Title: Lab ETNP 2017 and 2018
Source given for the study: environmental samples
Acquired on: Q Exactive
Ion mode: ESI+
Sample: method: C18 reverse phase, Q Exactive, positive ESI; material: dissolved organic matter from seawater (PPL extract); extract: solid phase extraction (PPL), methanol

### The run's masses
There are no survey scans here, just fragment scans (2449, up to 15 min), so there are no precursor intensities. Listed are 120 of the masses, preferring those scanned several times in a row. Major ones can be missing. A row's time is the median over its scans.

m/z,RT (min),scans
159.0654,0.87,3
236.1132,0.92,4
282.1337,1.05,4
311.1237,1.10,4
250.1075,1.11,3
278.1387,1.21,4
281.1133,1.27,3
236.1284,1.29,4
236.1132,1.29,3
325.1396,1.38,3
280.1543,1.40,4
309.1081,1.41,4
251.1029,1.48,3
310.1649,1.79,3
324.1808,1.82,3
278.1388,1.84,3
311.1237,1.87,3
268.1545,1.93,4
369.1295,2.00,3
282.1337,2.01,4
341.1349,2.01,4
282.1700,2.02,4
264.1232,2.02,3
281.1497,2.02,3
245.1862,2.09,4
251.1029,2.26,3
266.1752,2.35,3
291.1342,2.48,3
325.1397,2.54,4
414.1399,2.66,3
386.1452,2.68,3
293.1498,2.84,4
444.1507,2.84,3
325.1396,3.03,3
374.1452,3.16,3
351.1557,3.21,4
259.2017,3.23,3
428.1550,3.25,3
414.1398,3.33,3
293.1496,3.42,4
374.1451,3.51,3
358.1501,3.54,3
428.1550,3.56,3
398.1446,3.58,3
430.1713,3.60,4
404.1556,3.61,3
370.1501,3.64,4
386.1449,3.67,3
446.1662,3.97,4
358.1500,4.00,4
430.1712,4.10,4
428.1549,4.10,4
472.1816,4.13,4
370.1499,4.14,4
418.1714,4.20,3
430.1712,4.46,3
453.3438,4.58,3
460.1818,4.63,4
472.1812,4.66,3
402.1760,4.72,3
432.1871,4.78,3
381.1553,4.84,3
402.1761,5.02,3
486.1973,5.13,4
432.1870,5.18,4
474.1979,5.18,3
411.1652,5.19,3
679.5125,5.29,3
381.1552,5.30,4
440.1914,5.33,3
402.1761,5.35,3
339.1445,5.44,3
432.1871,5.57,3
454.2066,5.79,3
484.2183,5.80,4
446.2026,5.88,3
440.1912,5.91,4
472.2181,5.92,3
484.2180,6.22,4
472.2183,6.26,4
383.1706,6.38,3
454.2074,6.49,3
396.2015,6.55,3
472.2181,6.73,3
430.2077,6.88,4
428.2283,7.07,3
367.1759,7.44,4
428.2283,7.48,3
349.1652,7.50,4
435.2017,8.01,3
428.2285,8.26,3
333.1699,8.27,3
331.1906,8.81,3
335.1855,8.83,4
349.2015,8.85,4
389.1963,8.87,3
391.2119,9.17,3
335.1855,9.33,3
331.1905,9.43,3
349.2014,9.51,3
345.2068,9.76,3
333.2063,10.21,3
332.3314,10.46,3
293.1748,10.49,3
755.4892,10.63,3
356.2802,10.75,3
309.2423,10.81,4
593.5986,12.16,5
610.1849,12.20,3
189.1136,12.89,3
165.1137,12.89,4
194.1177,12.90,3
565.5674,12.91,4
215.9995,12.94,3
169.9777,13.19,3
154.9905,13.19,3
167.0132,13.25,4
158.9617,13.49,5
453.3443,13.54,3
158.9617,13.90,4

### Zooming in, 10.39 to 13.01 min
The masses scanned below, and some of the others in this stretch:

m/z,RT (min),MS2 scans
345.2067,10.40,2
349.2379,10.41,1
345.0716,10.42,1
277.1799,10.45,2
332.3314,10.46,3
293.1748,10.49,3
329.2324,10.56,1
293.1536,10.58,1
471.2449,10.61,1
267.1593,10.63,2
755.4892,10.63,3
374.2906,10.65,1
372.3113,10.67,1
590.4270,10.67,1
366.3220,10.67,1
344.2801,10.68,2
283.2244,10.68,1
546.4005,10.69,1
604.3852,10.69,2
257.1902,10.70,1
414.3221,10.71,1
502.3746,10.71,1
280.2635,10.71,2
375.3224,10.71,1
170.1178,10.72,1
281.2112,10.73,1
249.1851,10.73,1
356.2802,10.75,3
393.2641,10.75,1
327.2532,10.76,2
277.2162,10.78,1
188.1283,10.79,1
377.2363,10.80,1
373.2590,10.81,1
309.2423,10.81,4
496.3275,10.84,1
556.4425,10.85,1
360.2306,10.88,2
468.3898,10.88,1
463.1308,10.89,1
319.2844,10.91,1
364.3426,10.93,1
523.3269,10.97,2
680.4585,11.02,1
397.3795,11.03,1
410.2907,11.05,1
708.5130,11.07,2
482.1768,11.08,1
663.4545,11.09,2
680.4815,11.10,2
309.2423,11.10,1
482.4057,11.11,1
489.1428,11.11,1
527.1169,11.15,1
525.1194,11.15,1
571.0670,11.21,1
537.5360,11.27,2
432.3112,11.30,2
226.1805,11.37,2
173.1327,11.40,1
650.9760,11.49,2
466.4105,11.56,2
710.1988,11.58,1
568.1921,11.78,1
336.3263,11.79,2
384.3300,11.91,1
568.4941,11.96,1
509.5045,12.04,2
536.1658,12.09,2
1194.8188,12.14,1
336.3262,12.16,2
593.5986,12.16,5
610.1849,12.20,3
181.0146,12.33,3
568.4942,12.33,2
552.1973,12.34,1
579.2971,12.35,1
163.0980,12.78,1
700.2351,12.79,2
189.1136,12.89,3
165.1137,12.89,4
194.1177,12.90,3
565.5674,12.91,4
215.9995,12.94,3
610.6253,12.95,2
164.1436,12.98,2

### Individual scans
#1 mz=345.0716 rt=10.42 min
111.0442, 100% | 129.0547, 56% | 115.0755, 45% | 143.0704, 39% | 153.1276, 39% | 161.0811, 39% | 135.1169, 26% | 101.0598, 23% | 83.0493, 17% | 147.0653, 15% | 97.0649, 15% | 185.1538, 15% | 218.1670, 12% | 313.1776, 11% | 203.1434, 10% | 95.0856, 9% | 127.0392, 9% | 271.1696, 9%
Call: Low-mass fragments fit 161.0811 C7H13O4+, 153.1276 C10H17O+, 143.0704 C7H11O3+, 135.1169 C10H15+, 129.0547 C6H9O3+, 127.0392 C6H7O3+, 115.0755 C6H11O2+, 111.0442 C6H7O2+, 101.0598 C5H9O2+, 97.0649 C6H9O+, 95.0856 C7H11+, 83.0493 C5H7O+. Tentative formulas, best first: C12H19NaO8P+, score 0.33.

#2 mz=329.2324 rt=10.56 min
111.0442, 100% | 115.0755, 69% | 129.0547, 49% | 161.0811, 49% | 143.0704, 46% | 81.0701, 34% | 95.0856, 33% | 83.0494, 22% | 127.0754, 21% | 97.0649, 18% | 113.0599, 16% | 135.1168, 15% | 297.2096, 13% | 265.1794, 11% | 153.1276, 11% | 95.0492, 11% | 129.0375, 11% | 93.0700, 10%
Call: C18H33O5+; most likely C18H32O5 as [M+H]+. No structure assigned. Estimated probability 0.85.
Assigned peaks:
- 81.0701 C6H9+
- 83.0494 C5H7O+
- 93.0700 C7H9+
- 95.0492 C6H7O+
- 95.0856 C7H11+
- 97.0649 C6H9O+
- 111.0442 C6H7O2+
- 113.0599 C6H9O2+
- 115.0755 C6H11O2+
- 127.0754 C7H11O2+
- 129.0547 C6H9O3+
- 135.1168 C10H15+ (loss of C8H18O5)
- 143.0704 C7H11O3+ (loss of C11H22O2)
- 153.1276 C10H17O+ (loss of C8H16O4)
- 161.0811 C7H13O4+ (loss of C11H20O)
- 265.1794 C16H25O3+

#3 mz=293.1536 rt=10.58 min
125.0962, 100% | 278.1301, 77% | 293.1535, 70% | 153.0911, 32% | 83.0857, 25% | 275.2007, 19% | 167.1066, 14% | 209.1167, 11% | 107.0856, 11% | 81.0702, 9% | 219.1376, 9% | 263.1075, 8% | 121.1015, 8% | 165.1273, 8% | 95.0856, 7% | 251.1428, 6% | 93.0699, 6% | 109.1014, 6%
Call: Ion formula C20H21O2+; adduct and structure open. A better scan would help confirm this. Estimated probability 0.97.
Assigned peaks:
- 81.0702 C6H9+
- 83.0857 C6H11+
- 93.0699 C7H9+
- 95.0856 C7H11+ (loss of C13H10O2)
- 107.0856 C8H11+ (loss of C12H10O2)
- 109.1014 C8H13+ (loss of C12H8O2)
- 121.1015 C9H13+ (loss of C11H8O2)
- 125.0962 C8H13O+ (loss of C12H8O)
- 153.0911 C9H13O2+ (loss of C11H8)
- 167.1066 C10H15O2+ (loss of C10H6)
- 251.1428 C18H19O+ (loss of C2H2O)
- 263.1075 C18H15O2+ (loss of C2H6)
- 278.1301 C19H18O2+•
- 293.1535 C20H21O2+ precursor

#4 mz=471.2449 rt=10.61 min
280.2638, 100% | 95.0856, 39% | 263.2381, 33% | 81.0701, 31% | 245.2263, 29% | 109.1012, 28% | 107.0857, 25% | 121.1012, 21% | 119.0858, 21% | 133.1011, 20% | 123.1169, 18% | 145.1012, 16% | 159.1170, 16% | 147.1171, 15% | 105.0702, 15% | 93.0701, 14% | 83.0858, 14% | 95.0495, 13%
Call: Low-mass fragments fit 159.1170 C12H15+, 147.1171 C11H15+, 145.1012 C11H13+, 133.1011 C10H13+, 123.1169 C9H15+, 121.1012 C9H13+, 119.0858 C9H11+, 109.1012 C8H13+, 107.0857 C8H11+, 105.0702 C8H9+, 95.0856 C7H11+, 95.0495 C6H7O+, 93.0701 C7H9+, 83.0858 C6H11+, 81.0701 C6H9+. Tentative formulas, best first: C21H35N4O8+, score 0.22.

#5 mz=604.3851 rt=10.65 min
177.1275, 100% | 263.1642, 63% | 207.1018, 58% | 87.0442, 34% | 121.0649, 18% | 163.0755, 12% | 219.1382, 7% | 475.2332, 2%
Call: [M+NH4]+ of C34H50O8, probably Cc1cc(CCC(=O)OCCOCCOCCOC(=O)CCc2cc(C)c(O)c(C(C)(C)C)c2)cc(C(C)(C)C)c1O. Estimated probability 0.85. Likely class: Benzene and substituted derivatives.
Assigned peaks:
- 87.0442 C4H7O2+
- 121.0649 C8H9O+
- 163.0755 C10H11O2+
- 177.1275 C12H17O+
- 207.1018 C12H15O3+
- 219.1382 C14H19O2+
- 263.1642 C16H23O3+
Possible structures for C34H50O8 [M+NH4]+ (probability):
- Cc1cc(CCC(=O)OCCOCCOCCOC(=O)CCc2cc(C)c(O)c(C(C)(C)C)c2)cc(C(C)(C)C)c1O (0.85)
- something else (0.15)

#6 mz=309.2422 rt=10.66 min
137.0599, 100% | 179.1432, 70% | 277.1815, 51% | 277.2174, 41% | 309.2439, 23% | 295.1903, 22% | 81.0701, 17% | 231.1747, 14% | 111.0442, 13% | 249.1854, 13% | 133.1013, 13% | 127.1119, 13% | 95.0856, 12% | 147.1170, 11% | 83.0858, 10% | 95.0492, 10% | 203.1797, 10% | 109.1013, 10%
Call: Ion formula C19H33O3+; adduct and structure open. Estimated probability 1.00.
Assigned peaks:
- 81.0701 C6H9+
- 83.0858 C6H11+
- 95.0492 C6H7O+
- 95.0856 C7H11+
- 109.1013 C8H13+
- 111.0442 C6H7O2+ (loss of C13H26O)
- 127.1119 C8H15O+ (loss of C11H18O2)
- 133.1013 C10H13+ (loss of C9H20O3)
- 137.0599 C8H9O2+ (loss of C11H24O)
- 147.1170 C11H15+ (loss of C8H18O3)
- 179.1432 C12H19O+ (loss of C7H14O2)
- 203.1797 C15H23+ (loss of C4H10O3)
- 231.1747 C16H23O+
- 249.1854 C16H25O2+ (loss of C3H8O)
- 277.2174 C18H29O2+ (loss of CH4O)
- 309.2439 C19H33O3+ precursor

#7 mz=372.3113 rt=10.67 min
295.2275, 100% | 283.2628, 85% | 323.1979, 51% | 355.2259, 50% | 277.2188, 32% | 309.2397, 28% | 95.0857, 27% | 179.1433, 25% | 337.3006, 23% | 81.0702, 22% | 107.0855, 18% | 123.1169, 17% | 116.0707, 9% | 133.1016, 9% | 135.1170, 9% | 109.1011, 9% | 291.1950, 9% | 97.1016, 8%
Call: Tentative composition C21H42NO4+. Estimated probability 0.85.
Assigned peaks:
- 81.0702 C6H9+
- 95.0857 C7H11+
- 97.1016 C7H13+
- 107.0855 C8H11+
- 109.1011 C8H13+
- 116.0707 C5H10NO2+
- 123.1169 C9H15+
- 133.1016 C10H13+
- 135.1170 C10H15+
- 179.1433 C12H19O+
- 283.2628 C18H35O2+ (loss of C3H7NO2)
- 295.2275 C18H31O3+

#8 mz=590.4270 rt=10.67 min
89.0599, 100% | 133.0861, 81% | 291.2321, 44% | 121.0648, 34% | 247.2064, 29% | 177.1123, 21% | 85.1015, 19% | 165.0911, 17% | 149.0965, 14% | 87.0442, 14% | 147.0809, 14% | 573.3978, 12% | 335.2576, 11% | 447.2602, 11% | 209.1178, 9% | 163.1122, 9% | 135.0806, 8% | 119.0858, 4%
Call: Tentatively CCCCCCCCCc1ccc(OCCOCCOCCOCCOCCOCCOCCOCCO)cc1 or a related isomer (C31H56O9, [M+NH4]+). Estimated probability 0.52. Likely class: Phenol ethers.
Assigned peaks:
- 85.1015 C6H13+
- 87.0442 C4H7O2+
- 121.0648 C8H9O+
- 135.0806 C9H11O+
- 147.0809 C10H11O+
- 149.0965 C10H13O+
- 163.1122 C11H15O+
- 165.0911 C10H13O2+
- 209.1178 C12H17O3+
- 247.2064 C17H27O+
- 291.2321 C19H31O2+
- 447.2602 C22H39O9+ (loss of C9H21N)
- 573.3978 C31H57O9+ (loss of NH3)
Possible structures for C31H56O9 [M+NH4]+ (probability):
- CCCCCCCCCc1ccc(OCCOCCOCCOCCOCCOCCOCCOCCO)cc1 (0.30)
- CCCCCCC(C)(C)c1ccc(OCCOCCOCCOCCOCCOCCOCCOCCO)cc1 (0.20)
- something else (0.50)

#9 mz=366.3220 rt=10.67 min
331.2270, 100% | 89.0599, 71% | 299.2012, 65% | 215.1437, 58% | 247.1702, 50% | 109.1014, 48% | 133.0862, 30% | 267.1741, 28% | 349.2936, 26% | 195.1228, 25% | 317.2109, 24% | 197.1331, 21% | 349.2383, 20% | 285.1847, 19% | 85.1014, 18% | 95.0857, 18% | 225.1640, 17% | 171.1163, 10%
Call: Tentative composition C19H44NO5+. Much of the strong signal is not assigned to this ion.

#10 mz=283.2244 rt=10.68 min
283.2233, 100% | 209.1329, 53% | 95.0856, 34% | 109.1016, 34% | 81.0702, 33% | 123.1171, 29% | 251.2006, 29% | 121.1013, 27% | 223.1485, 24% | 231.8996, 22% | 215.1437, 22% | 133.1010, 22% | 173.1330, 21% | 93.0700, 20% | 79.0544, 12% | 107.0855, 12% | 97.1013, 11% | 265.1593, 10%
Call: Ion formula C15H32NaO3+; adduct and structure open. Another ion of the same compound would help confirm this.

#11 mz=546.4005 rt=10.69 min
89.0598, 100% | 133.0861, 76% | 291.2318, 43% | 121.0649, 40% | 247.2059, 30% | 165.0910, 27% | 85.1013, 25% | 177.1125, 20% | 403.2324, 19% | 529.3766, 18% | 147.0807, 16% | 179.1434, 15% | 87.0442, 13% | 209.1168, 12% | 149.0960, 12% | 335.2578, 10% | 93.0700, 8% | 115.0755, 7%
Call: Tentatively CCCCCCCCCc1ccc(OCCOCCOCCOCCOCCOCCOCCO)cc1 or a related isomer (C29H52O8, [M+NH4]+). Estimated probability 0.52. Likely class: Benzene and substituted derivatives.
Assigned peaks:
- 85.1013 C6H13+
- 87.0442 C4H7O2+
- 93.0700 C7H9+
- 115.0755 C6H11O2+
- 121.0649 C8H9O+
- 147.0807 C10H11O+
- 149.0960 C10H13O+
- 165.0910 C10H13O2+
- 179.1434 C12H19O+
- 209.1168 C12H17O3+
- 247.2059 C17H27O+
- 291.2318 C19H31O2+
- 403.2324 C20H35O8+ (loss of C9H21N)
Possible structures for C29H52O8 [M+NH4]+ (probability):
- CCCCCCCCCc1ccc(OCCOCCOCCOCCOCCOCCOCCO)cc1 (0.22)
- CCCCCCC(C)(C)c1ccc(OCCOCCOCCOCCOCCOCCOCCO)cc1 (0.18)
- something else (0.60)

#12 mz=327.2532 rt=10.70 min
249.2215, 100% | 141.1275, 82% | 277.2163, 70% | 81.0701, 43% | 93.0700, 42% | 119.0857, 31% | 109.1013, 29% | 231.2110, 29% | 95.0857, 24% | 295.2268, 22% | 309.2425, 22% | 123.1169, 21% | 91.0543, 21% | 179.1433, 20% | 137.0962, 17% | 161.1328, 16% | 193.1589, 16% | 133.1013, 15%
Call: C19H35O4+; most likely C19H34O4 as [M+H]+. No structure assigned. Estimated probability 0.99.
Assigned peaks:
- 81.0701 C6H9+
- 91.0543 C7H7+
- 93.0700 C7H9+
- 95.0857 C7H11+
- 109.1013 C8H13+
- 119.0857 C9H11+
- 123.1169 C9H15+
- 133.1013 C10H13+
- 137.0962 C9H13O+ (loss of C10H22O3)
- 141.1275 C9H17O+ (loss of C10H18O3)
- 161.1328 C12H17+
- 179.1433 C12H19O+ (loss of C7H16O3)
- 193.1589 C13H21O+ (loss of C6H14O3)
- 231.2110 C17H27+
- 249.2215 C17H29O+ (loss of C2H6O3)
- 277.2163 C18H29O2+
- 295.2268 C18H31O3+ (loss of CH4O)
- 309.2425 C19H33O3+ (loss of H2O)

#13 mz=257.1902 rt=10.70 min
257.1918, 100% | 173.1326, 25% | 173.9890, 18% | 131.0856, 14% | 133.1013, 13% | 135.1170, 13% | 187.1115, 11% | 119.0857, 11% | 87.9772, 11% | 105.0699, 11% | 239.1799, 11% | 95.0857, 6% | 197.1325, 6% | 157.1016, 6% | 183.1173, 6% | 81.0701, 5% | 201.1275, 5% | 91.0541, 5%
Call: Losses from the precursor: H2O to 239.1799, C4H8 to 201.1275. Low-mass fragments fit 173.1326 C13H17+, 157.1016 C12H13+, 135.1170 C10H15+, 133.1013 C10H13+, 131.0856 C10H11+, 119.0857 C9H11+, 105.0699 C8H9+, 95.0857 C7H11+, 91.0541 C7H7+, 81.0701 C6H9+. Often a marker: 91.0541 (benzyl or tropylium); isomers are possible.

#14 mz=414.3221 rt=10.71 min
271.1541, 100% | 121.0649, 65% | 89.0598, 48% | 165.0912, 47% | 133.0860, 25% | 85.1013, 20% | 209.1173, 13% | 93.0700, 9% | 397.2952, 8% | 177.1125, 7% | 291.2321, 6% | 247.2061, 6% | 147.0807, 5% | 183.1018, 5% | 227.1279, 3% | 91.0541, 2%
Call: C23H44NO5+; most likely C23H40O5 as [M+NH4]+. No structure assigned. Estimated probability 1.00.
Assigned peaks:
- 85.1013 C6H13+
- 93.0700 C7H9+
- 121.0649 C8H9O+
- 147.0807 C10H11O+
- 165.0912 C10H13O2+
- 183.1018 C10H15O3+
- 209.1173 C12H17O3+
- 271.1541 C14H23O5+ (loss of C9H21N)
- 397.2952 C23H41O5+ (loss of NH3)

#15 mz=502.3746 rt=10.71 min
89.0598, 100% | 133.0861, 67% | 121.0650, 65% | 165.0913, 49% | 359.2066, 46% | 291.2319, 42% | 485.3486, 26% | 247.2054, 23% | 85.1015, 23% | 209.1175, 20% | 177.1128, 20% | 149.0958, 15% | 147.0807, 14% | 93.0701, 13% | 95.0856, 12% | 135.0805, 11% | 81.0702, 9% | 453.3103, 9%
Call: C27H52NO7+; most likely C27H48O7 as [M+NH4]+. No structure assigned. Estimated probability 0.98. Likely class: Benzene and substituted derivatives.
Assigned peaks:
- 81.0702 C6H9+
- 85.1015 C6H13+
- 93.0701 C7H9+
- 95.0856 C7H11+
- 121.0650 C8H9O+
- 135.0805 C9H11O+
- 147.0807 C10H11O+
- 149.0958 C10H13O+
- 165.0913 C10H13O2+
- 209.1175 C12H17O3+
- 247.2054 C17H27O+
- 359.2066 C18H31O7+ (loss of C9H21N)
- 485.3486 C27H49O7+ (loss of NH3)
Possible structures for C27H48O7 [M+NH4]+ (probability):
- CCCCCCC(C)(C)c1ccc(OCCOCCOCCOCCOCCOCCO)cc1 (0.21)
- CCCCCCCCCc1ccc(OCCOCCOCCOCCOCCOCCO)cc1 (0.14)
- something else (0.65)

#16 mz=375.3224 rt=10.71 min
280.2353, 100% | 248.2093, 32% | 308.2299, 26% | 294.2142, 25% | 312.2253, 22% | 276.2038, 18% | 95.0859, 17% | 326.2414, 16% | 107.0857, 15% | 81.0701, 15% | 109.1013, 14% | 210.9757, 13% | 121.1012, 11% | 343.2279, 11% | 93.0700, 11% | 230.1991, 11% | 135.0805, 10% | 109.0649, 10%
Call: Tentative composition C20H43N2O4+. Another ion of the same compound would help confirm this.

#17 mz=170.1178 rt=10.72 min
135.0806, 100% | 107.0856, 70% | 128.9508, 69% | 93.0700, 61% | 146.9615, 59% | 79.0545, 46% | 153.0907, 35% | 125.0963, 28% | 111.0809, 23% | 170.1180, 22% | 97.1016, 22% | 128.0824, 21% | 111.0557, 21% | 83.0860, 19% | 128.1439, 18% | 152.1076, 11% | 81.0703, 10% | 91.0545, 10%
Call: Ion formula C9H16NO2+; adduct and structure open. Estimated probability 0.95.
Assigned peaks:
- 79.0545 C6H7+ (loss of C3H9NO2)
- 81.0703 C6H9+ (loss of C3H7NO2)
- 83.0860 C6H11+ (loss of C3H5NO2)
- 91.0545 C7H7+
- 93.0700 C7H9+ (loss of C2H7NO2)
- 97.1016 C7H13+ (loss of C2H3NO2)
- 107.0856 C8H11+ (loss of CH5NO2)
- 111.0809 C7H11O+ (loss of C2H5NO)
- 125.0963 C8H13O+ (loss of CH3NO)
- 135.0806 C9H11O+ (loss of H2O + NH3)
- 152.1076 C9H14NO+ (loss of H2O)
- 153.0907 C9H13O2+ (loss of NH3)
- 170.1180 C9H16NO2+ precursor

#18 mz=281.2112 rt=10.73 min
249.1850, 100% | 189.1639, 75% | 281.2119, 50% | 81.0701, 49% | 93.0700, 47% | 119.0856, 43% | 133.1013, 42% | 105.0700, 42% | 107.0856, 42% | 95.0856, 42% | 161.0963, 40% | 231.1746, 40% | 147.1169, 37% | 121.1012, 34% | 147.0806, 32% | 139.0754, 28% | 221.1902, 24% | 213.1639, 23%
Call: Ion formula C17H29O3+; adduct and structure open. Estimated probability 1.00.
Assigned peaks:
- 81.0701 C6H9+
- 93.0700 C7H9+ (loss of C10H20O3)
- 95.0856 C7H11+ (loss of C10H18O3)
- 105.0700 C8H9+ (loss of C9H20O3)
- 107.0856 C8H11+ (loss of C9H18O3)
- 119.0856 C9H11+ (loss of C8H18O3)
- 121.1012 C9H13+ (loss of C8H16O3)
- 133.1013 C10H13+ (loss of C7H16O3)
- 139.0754 C8H11O2+ (loss of C9H18O)
- 147.0806 C10H11O+
- 147.1169 C11H15+ (loss of C6H14O3)
- 189.1639 C14H21+ (loss of C3H8O3)
- 213.1639 C16H21+
- 221.1902 C15H25O+ (loss of C2H4O2)
- 231.1746 C16H23O+
- 249.1850 C16H25O2+ (loss of CH4O)
- 281.2119 C17H29O3+ precursor

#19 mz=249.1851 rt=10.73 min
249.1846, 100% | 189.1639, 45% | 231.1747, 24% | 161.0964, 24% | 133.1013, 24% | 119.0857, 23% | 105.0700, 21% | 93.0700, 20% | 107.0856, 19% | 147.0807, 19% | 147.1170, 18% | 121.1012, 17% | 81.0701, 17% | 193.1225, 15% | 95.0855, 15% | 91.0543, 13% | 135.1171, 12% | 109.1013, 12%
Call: Ion formula C16H25O2+; adduct and structure open. Estimated probability 1.00.
Assigned peaks:
- 81.0701 C6H9+ (loss of C10H16O2)
- 91.0543 C7H7+ (loss of C9H18O2)
- 93.0700 C7H9+ (loss of C9H16O2)
- 95.0855 C7H11+ (loss of C9H14O2)
- 105.0700 C8H9+ (loss of C8H16O2)
- 107.0856 C8H11+ (loss of C8H14O2)
- 109.1013 C8H13+ (loss of C8H12O2)
- 119.0857 C9H11+ (loss of C7H14O2)
- 121.1012 C9H13+ (loss of C7H12O2)
- 133.1013 C10H13+ (loss of C6H12O2)
- 135.1171 C10H15+ (loss of C6H10O2)
- 147.0807 C10H11O+ (loss of C6H14O)
- 147.1170 C11H15+ (loss of C5H10O2)
- 161.0964 C11H13O+ (loss of C5H12O)
- 189.1639 C14H21+ (loss of C2H4O2)
- 193.1225 C12H17O2+ (loss of C4H8)
- 231.1747 C16H23O+ (loss of H2O)
- 249.1846 C16H25O2+ precursor

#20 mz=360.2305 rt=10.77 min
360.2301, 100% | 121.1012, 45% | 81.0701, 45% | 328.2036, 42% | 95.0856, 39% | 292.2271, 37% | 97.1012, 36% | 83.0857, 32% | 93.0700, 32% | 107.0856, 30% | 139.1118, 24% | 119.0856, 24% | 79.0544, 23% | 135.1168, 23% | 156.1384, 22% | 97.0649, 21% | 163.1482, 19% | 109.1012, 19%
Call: Losses from the precursor: CH4O to 328.2036. Low-mass fragments fit 163.1482 C12H19+, 156.1384 C9H18NO+, 139.1118 C9H15O+, 135.1168 C10H15+, 121.1012 C9H13+, 119.0856 C9H11+, 109.1012 C8H13+, 107.0856 C8H11+, 97.1012 C7H13+, 97.0649 C6H9O+, 95.0856 C7H11+, 93.0700 C7H9+, 83.0857 C6H11+, 81.0701 C6H9+, 79.0544 C6H7+. Tentative formulas, best first: C18H35NO4P+, score 0.20.

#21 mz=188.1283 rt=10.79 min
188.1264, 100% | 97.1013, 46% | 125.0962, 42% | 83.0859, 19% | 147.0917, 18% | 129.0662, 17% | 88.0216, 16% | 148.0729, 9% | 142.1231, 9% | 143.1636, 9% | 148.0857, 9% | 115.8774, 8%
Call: C9H18NO3+; most likely C9H17NO3 as [M+H]+. No structure assigned. A better scan would help confirm this. Estimated probability 0.87.
Assigned peaks:
- 83.0859 C6H11+ (loss of C3H7NO3)
- 97.1013 C7H13+ (loss of C2H5NO3)
- 125.0962 C8H13O+ (loss of CH5NO2)
- 142.1231 C8H16NO+ (loss of CH2O2)
- 188.1264 C9H18NO3+ precursor

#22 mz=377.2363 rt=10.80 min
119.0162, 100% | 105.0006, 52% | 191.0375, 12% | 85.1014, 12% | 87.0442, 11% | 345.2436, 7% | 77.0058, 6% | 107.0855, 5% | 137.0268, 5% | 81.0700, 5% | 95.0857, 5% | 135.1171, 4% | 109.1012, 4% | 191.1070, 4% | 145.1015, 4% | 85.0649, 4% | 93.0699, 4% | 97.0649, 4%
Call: C19H37O5S+; most likely C19H36O5S as [M+H]+. No structure assigned. Estimated probability 0.88.
Assigned peaks:
- 77.0058 C2H5OS+
- 81.0700 C6H9+
- 85.1014 C6H13+
- 87.0442 C4H7O2+
- 95.0857 C7H11+
- 105.0006 C3H5O2S+
- 107.0855 C8H11+
- 109.1012 C8H13+
- 119.0162 C4H7O2S+
- 135.1171 C10H15+
- 137.0268 C4H9O3S+
- 191.0375 C7H11O4S+ (loss of C12H26O)

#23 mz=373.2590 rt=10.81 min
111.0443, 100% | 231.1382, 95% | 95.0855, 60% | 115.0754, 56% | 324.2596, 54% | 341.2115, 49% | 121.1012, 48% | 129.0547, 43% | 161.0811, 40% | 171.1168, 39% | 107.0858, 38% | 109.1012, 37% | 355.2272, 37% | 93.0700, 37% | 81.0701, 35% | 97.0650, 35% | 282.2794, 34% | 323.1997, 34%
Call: Tentative composition C20H37O6+. Estimated probability 0.51.
Assigned peaks:
- 81.0701 C6H9+
- 93.0700 C7H9+
- 95.0855 C7H11+
- 97.0650 C6H9O+
- 107.0858 C8H11+
- 109.1012 C8H13+
- 111.0443 C6H7O2+
- 115.0754 C6H11O2+
- 121.1012 C9H13+
- 129.0547 C6H9O3+
- 161.0811 C7H13O4+
- 171.1168 C13H15+

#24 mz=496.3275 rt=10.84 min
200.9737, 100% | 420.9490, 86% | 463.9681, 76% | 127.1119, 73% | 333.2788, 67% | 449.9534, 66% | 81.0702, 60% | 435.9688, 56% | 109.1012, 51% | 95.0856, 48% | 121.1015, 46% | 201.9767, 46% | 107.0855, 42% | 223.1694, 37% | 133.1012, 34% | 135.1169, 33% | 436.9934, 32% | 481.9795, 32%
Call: Ion formula C27H46NO7+; adduct and structure open. A better scan would help confirm this. Estimated probability 0.94.
Assigned peaks:
- 81.0702 C6H9+
- 95.0856 C7H11+
- 107.0855 C8H11+
- 109.1012 C8H13+
- 121.1015 C9H13+
- 127.1119 C8H15O+
- 133.1012 C10H13+
- 135.1169 C10H15+
- 223.1694 C14H23O2+
- 333.2788 C22H37O2+ (loss of C5H9NO5)

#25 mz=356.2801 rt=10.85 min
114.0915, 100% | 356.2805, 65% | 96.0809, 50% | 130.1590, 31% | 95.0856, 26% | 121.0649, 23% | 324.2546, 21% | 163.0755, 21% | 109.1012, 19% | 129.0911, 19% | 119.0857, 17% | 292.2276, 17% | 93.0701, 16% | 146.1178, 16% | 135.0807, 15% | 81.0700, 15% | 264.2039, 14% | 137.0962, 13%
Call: C20H38NO4+; most likely C20H37NO4 as [M+H]+. No structure assigned. Estimated probability 0.86.
Assigned peaks:
- 81.0700 C6H9+
- 93.0701 C7H9+
- 95.0856 C7H11+
- 96.0809 C6H10N+
- 109.1012 C8H13+
- 114.0915 C6H12NO+
- 119.0857 C9H11+
- 121.0649 C8H9O+
- 129.0911 C7H13O2+
- 130.1590 C8H20N+
- 135.0807 C9H11O+
- 137.0962 C9H13O+
- 146.1178 C7H16NO2+
- 163.0755 C10H11O2+
- 292.2276 C18H30NO2+
- 324.2546 C19H34NO3+ (loss of CH4O)
- 356.2805 C20H38NO4+ precursor

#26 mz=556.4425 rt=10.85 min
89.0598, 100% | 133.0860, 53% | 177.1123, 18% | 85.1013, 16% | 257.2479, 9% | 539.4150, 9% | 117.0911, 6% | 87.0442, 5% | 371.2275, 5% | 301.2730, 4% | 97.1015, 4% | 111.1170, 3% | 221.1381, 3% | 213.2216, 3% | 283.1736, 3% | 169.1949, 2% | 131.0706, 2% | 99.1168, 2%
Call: Tentatively Octaethylene glycol monododecyl ether, CCCCCCCCCCCCOCCOCCOCCOCCOCCOCCOCCOCCO or a related isomer (C28H58O9, [M+NH4]+). Estimated probability 0.58. Likely class: Organooxygen compounds.
Assigned peaks:
- 85.1013 C6H13+
- 87.0442 C4H7O2+
- 89.0598 C4H9O2+
- 97.1015 C7H13+
- 117.0911 C6H13O2+
- 133.0860 C6H13O3+
- 177.1123 C8H17O4+
- 257.2479 C16H33O2+
- 301.2730 C18H37O3+
- 371.2275 C16H35O9+ (loss of C12H27N)
- 539.4150 C28H59O9+ (loss of NH3)

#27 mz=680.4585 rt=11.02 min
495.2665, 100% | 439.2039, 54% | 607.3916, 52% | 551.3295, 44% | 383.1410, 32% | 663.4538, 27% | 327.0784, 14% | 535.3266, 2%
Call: Tentative formulas, best first: C34H66NO12+, score 0.34.

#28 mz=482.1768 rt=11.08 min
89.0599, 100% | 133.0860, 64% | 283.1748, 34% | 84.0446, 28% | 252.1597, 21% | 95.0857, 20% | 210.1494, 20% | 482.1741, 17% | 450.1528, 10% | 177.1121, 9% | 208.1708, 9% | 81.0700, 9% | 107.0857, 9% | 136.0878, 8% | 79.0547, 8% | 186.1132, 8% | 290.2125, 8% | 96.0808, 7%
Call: Low-mass fragments fit 133.0860 C6H13O3+, 107.0857 C8H11+, 96.0808 C6H10N+, 95.0857 C7H11+, 89.0599 C4H9O2+, 84.0446 C4H6NO+, 81.0700 C6H9+, 79.0547 C6H7+. Often a marker: 133.0860 (polyethylene glycol unit), 89.0599 (polyethylene glycol unit), 84.0446 (glutamate or glutamine fragment); isomers are possible. Tentative formulas, best first: C21H28N3O10+, score 0.38.

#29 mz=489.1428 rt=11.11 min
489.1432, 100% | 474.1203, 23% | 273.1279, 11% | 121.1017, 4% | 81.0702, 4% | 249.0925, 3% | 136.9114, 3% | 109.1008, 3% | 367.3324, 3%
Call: Low-mass fragments fit 121.1017 C9H13+, 109.1008 C8H13+, 81.0702 C6H9+. Tentative formulas, best first: C24H26ClN2O7+, score 0.09.

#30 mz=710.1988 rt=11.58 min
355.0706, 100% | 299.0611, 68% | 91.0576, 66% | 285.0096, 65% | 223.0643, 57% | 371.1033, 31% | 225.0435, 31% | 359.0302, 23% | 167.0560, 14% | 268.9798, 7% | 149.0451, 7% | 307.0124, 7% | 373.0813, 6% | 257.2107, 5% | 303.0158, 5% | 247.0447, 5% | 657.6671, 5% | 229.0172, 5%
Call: Likely siloxane background ion. Estimated probability 0.95.

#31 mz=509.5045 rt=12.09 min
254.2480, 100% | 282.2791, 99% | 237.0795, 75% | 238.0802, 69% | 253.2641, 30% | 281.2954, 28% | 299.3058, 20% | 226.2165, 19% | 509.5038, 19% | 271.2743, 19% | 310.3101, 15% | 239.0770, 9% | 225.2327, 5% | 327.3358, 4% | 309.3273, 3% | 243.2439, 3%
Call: Tentative composition C32H65N2O2+. Estimated probability 0.55.
Assigned peaks:
- 225.2327 C14H29N2+
- 226.2165 C14H28NO+
- 253.2641 C16H33N2+
- 254.2480 C16H32NO+
- 271.2743 C16H35N2O+
- 281.2954 C18H37N2+
- 282.2791 C18H36NO+
- 299.3058 C18H39N2O+
- 310.3101 C20H40NO+ (loss of C12H25NO)
- 509.5038 C32H65N2O2+ precursor
Possible structures for C32H64N2O2 [M+H]+ (probability):
- N-[2-(tetradecanoylamino)ethyl]hexadecanamide, CCCCCCCCCCCCCCCC(=O)NCCNC(=O)CCCCCCCCCCCCC (0.17)
- something else (0.83)

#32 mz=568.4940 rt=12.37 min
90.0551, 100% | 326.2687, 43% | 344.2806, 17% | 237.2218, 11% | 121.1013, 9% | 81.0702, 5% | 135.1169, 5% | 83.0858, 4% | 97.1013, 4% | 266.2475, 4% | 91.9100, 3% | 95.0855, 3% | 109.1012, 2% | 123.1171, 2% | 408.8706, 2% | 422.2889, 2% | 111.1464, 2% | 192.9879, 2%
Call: C34H66NO5+; most likely C34H65NO5 as [M+H]+. No structure assigned. Estimated probability 0.98. Likely class: Carboxylic acids and derivatives.
Assigned peaks:
- 81.0702 C6H9+
- 83.0858 C6H11+
- 90.0551 C3H8NO2+
- 97.1013 C7H13+
- 121.1013 C9H13+
- 135.1169 C10H15+
- 237.2218 C16H29O+
- 326.2687 C19H36NO3+
- 344.2806 C19H38NO4+
Possible structures for C34H65NO5 [M+H]+ (probability):
- COC(=O)CNC(=O)CC(CCCCCCCCCCC(C)C)OC(=O)CCCCCCCCCCCC(C)C (in silico) (0.08)
- CCCCCCCCCCCCCC(CC(=O)NCC(=O)OC)OC(=O)CCCCCCCCCCCC(C)C (in silico) (0.07)
- something else (0.85)

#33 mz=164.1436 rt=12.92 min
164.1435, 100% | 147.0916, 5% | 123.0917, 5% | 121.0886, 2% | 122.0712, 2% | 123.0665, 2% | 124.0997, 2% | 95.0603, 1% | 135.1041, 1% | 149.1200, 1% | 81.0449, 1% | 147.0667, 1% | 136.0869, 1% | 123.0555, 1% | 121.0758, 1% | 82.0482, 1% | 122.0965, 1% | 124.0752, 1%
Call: Tentative composition C11H18N+.

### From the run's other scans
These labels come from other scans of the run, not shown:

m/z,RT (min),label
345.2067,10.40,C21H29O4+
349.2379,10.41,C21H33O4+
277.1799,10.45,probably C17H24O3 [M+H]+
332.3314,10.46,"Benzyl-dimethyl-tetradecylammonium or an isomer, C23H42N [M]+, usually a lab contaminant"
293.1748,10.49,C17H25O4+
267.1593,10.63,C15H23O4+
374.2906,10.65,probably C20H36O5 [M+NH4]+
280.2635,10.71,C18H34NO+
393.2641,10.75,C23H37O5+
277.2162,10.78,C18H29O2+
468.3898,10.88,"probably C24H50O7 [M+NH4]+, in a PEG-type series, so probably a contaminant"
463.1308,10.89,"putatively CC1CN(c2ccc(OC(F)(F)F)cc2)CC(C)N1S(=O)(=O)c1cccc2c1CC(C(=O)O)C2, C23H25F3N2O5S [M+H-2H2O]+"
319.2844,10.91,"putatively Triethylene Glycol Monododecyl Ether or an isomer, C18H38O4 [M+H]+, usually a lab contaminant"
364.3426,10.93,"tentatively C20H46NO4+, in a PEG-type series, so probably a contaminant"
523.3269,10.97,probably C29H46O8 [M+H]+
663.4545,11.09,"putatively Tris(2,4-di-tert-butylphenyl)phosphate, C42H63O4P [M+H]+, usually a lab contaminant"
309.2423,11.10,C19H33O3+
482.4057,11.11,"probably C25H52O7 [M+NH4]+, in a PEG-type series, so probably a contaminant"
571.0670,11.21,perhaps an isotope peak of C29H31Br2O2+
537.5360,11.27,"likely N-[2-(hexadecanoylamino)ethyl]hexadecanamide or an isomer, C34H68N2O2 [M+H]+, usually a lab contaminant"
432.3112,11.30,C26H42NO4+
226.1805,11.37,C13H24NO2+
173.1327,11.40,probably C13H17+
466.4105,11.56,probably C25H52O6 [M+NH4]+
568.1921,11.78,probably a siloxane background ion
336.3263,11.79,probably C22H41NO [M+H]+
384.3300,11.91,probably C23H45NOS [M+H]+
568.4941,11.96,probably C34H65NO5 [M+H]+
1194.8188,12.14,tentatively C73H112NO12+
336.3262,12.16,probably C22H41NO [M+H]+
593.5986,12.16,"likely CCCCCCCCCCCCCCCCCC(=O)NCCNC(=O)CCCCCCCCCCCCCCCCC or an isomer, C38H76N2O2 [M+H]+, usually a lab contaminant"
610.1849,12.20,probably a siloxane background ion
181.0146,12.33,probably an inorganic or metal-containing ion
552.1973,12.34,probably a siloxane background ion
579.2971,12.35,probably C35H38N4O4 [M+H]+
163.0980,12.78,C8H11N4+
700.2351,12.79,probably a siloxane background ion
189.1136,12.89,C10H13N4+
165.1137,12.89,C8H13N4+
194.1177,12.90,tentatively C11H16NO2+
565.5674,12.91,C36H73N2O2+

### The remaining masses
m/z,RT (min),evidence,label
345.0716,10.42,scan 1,unlabelled
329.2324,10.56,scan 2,probably C18H32O5 [M+H]+
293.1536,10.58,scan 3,probably C20H21O2+
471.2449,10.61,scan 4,unlabelled
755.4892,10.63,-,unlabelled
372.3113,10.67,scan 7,tentatively C21H42NO4+
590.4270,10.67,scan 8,"tentatively CCCCCCCCCc1ccc(OCCOCCOCCOCCOCCOCCOCCOCCO)cc1 or an isomer, C31H56O9 [M+NH4]+, usually a lab contaminant"
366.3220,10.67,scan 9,tentatively C19H44NO5+ (the spectrum may be mixed)
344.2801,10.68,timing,probably [M+NH4]+ of the molecule that gives 327.2532 (C19H34O4)
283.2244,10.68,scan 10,probably C15H32NaO3+
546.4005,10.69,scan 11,"tentatively CCCCCCCCCc1ccc(OCCOCCOCCOCCOCCOCCOCCO)cc1 or an isomer, C29H52O8 [M+NH4]+, usually a lab contaminant"
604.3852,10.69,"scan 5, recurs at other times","likely Cc1cc(CCC(=O)OCCOCCOCCOC(=O)CCc2cc(C)c(O)c(C(C)(C)C)c2)cc(C(C)(C)C)c1O, C34H50O8 [M+NH4]+, usually a lab contaminant (perhaps background, or a peak's tail)"
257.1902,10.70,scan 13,unlabelled
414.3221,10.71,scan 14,probably C23H40O5 [M+NH4]+
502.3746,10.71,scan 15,probably C27H48O7 [M+NH4]+
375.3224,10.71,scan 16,tentatively C20H43N2O4+
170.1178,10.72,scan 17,C9H16NO2+
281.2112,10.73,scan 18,C17H29O3+
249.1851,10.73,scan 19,C16H25O2+
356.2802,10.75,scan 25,probably C20H37NO4 [M+H]+
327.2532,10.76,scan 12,probably C19H34O4 [M+H]+
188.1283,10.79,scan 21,probably C9H17NO3 [M+H]+
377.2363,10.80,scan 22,probably C19H36O5S [M+H]+
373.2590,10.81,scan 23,tentatively C20H37O6+
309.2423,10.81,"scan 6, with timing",probably [M+H-H2O]+ of the molecule that gives 327.2532 (C19H34O4)
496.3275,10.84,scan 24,probably C27H46NO7+
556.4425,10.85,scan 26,"tentatively Octaethylene glycol monododecyl ether or an isomer, C28H58O9 [M+NH4]+, usually a lab contaminant"
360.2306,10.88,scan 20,unlabelled
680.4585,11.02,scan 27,unlabelled
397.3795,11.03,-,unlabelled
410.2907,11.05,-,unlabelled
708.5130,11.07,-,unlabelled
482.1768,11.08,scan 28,unlabelled
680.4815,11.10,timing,"probably [M+NH4]+ of the molecule that gives 663.4545 (putatively Tris(2,4-di-tert-butylphenyl)phosphate), usually a lab contaminant"
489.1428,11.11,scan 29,unlabelled
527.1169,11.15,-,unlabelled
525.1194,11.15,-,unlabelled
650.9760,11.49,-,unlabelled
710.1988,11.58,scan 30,probably a siloxane background ion
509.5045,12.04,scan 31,tentatively C32H65N2O2+
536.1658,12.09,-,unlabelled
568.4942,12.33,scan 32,probably C34H65NO5 [M+H]+
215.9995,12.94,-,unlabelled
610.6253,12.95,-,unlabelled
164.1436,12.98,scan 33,tentatively C11H18N+

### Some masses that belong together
- At 10.76 min, 3 masses probably come from one molecule, C19H34O4: 327.2532 [M+H]+, 344.2801 [M+NH4]+ and 309.2423 [M+H-H2O]+.
- At 11.09 min, 2 masses probably come from one molecule, putatively Tris(2,4-di-tert-butylphenyl)phosphate (C42H63O4P), usually a lab contaminant: 663.4545 [M+H]+ and 680.4815 [M+NH4]+.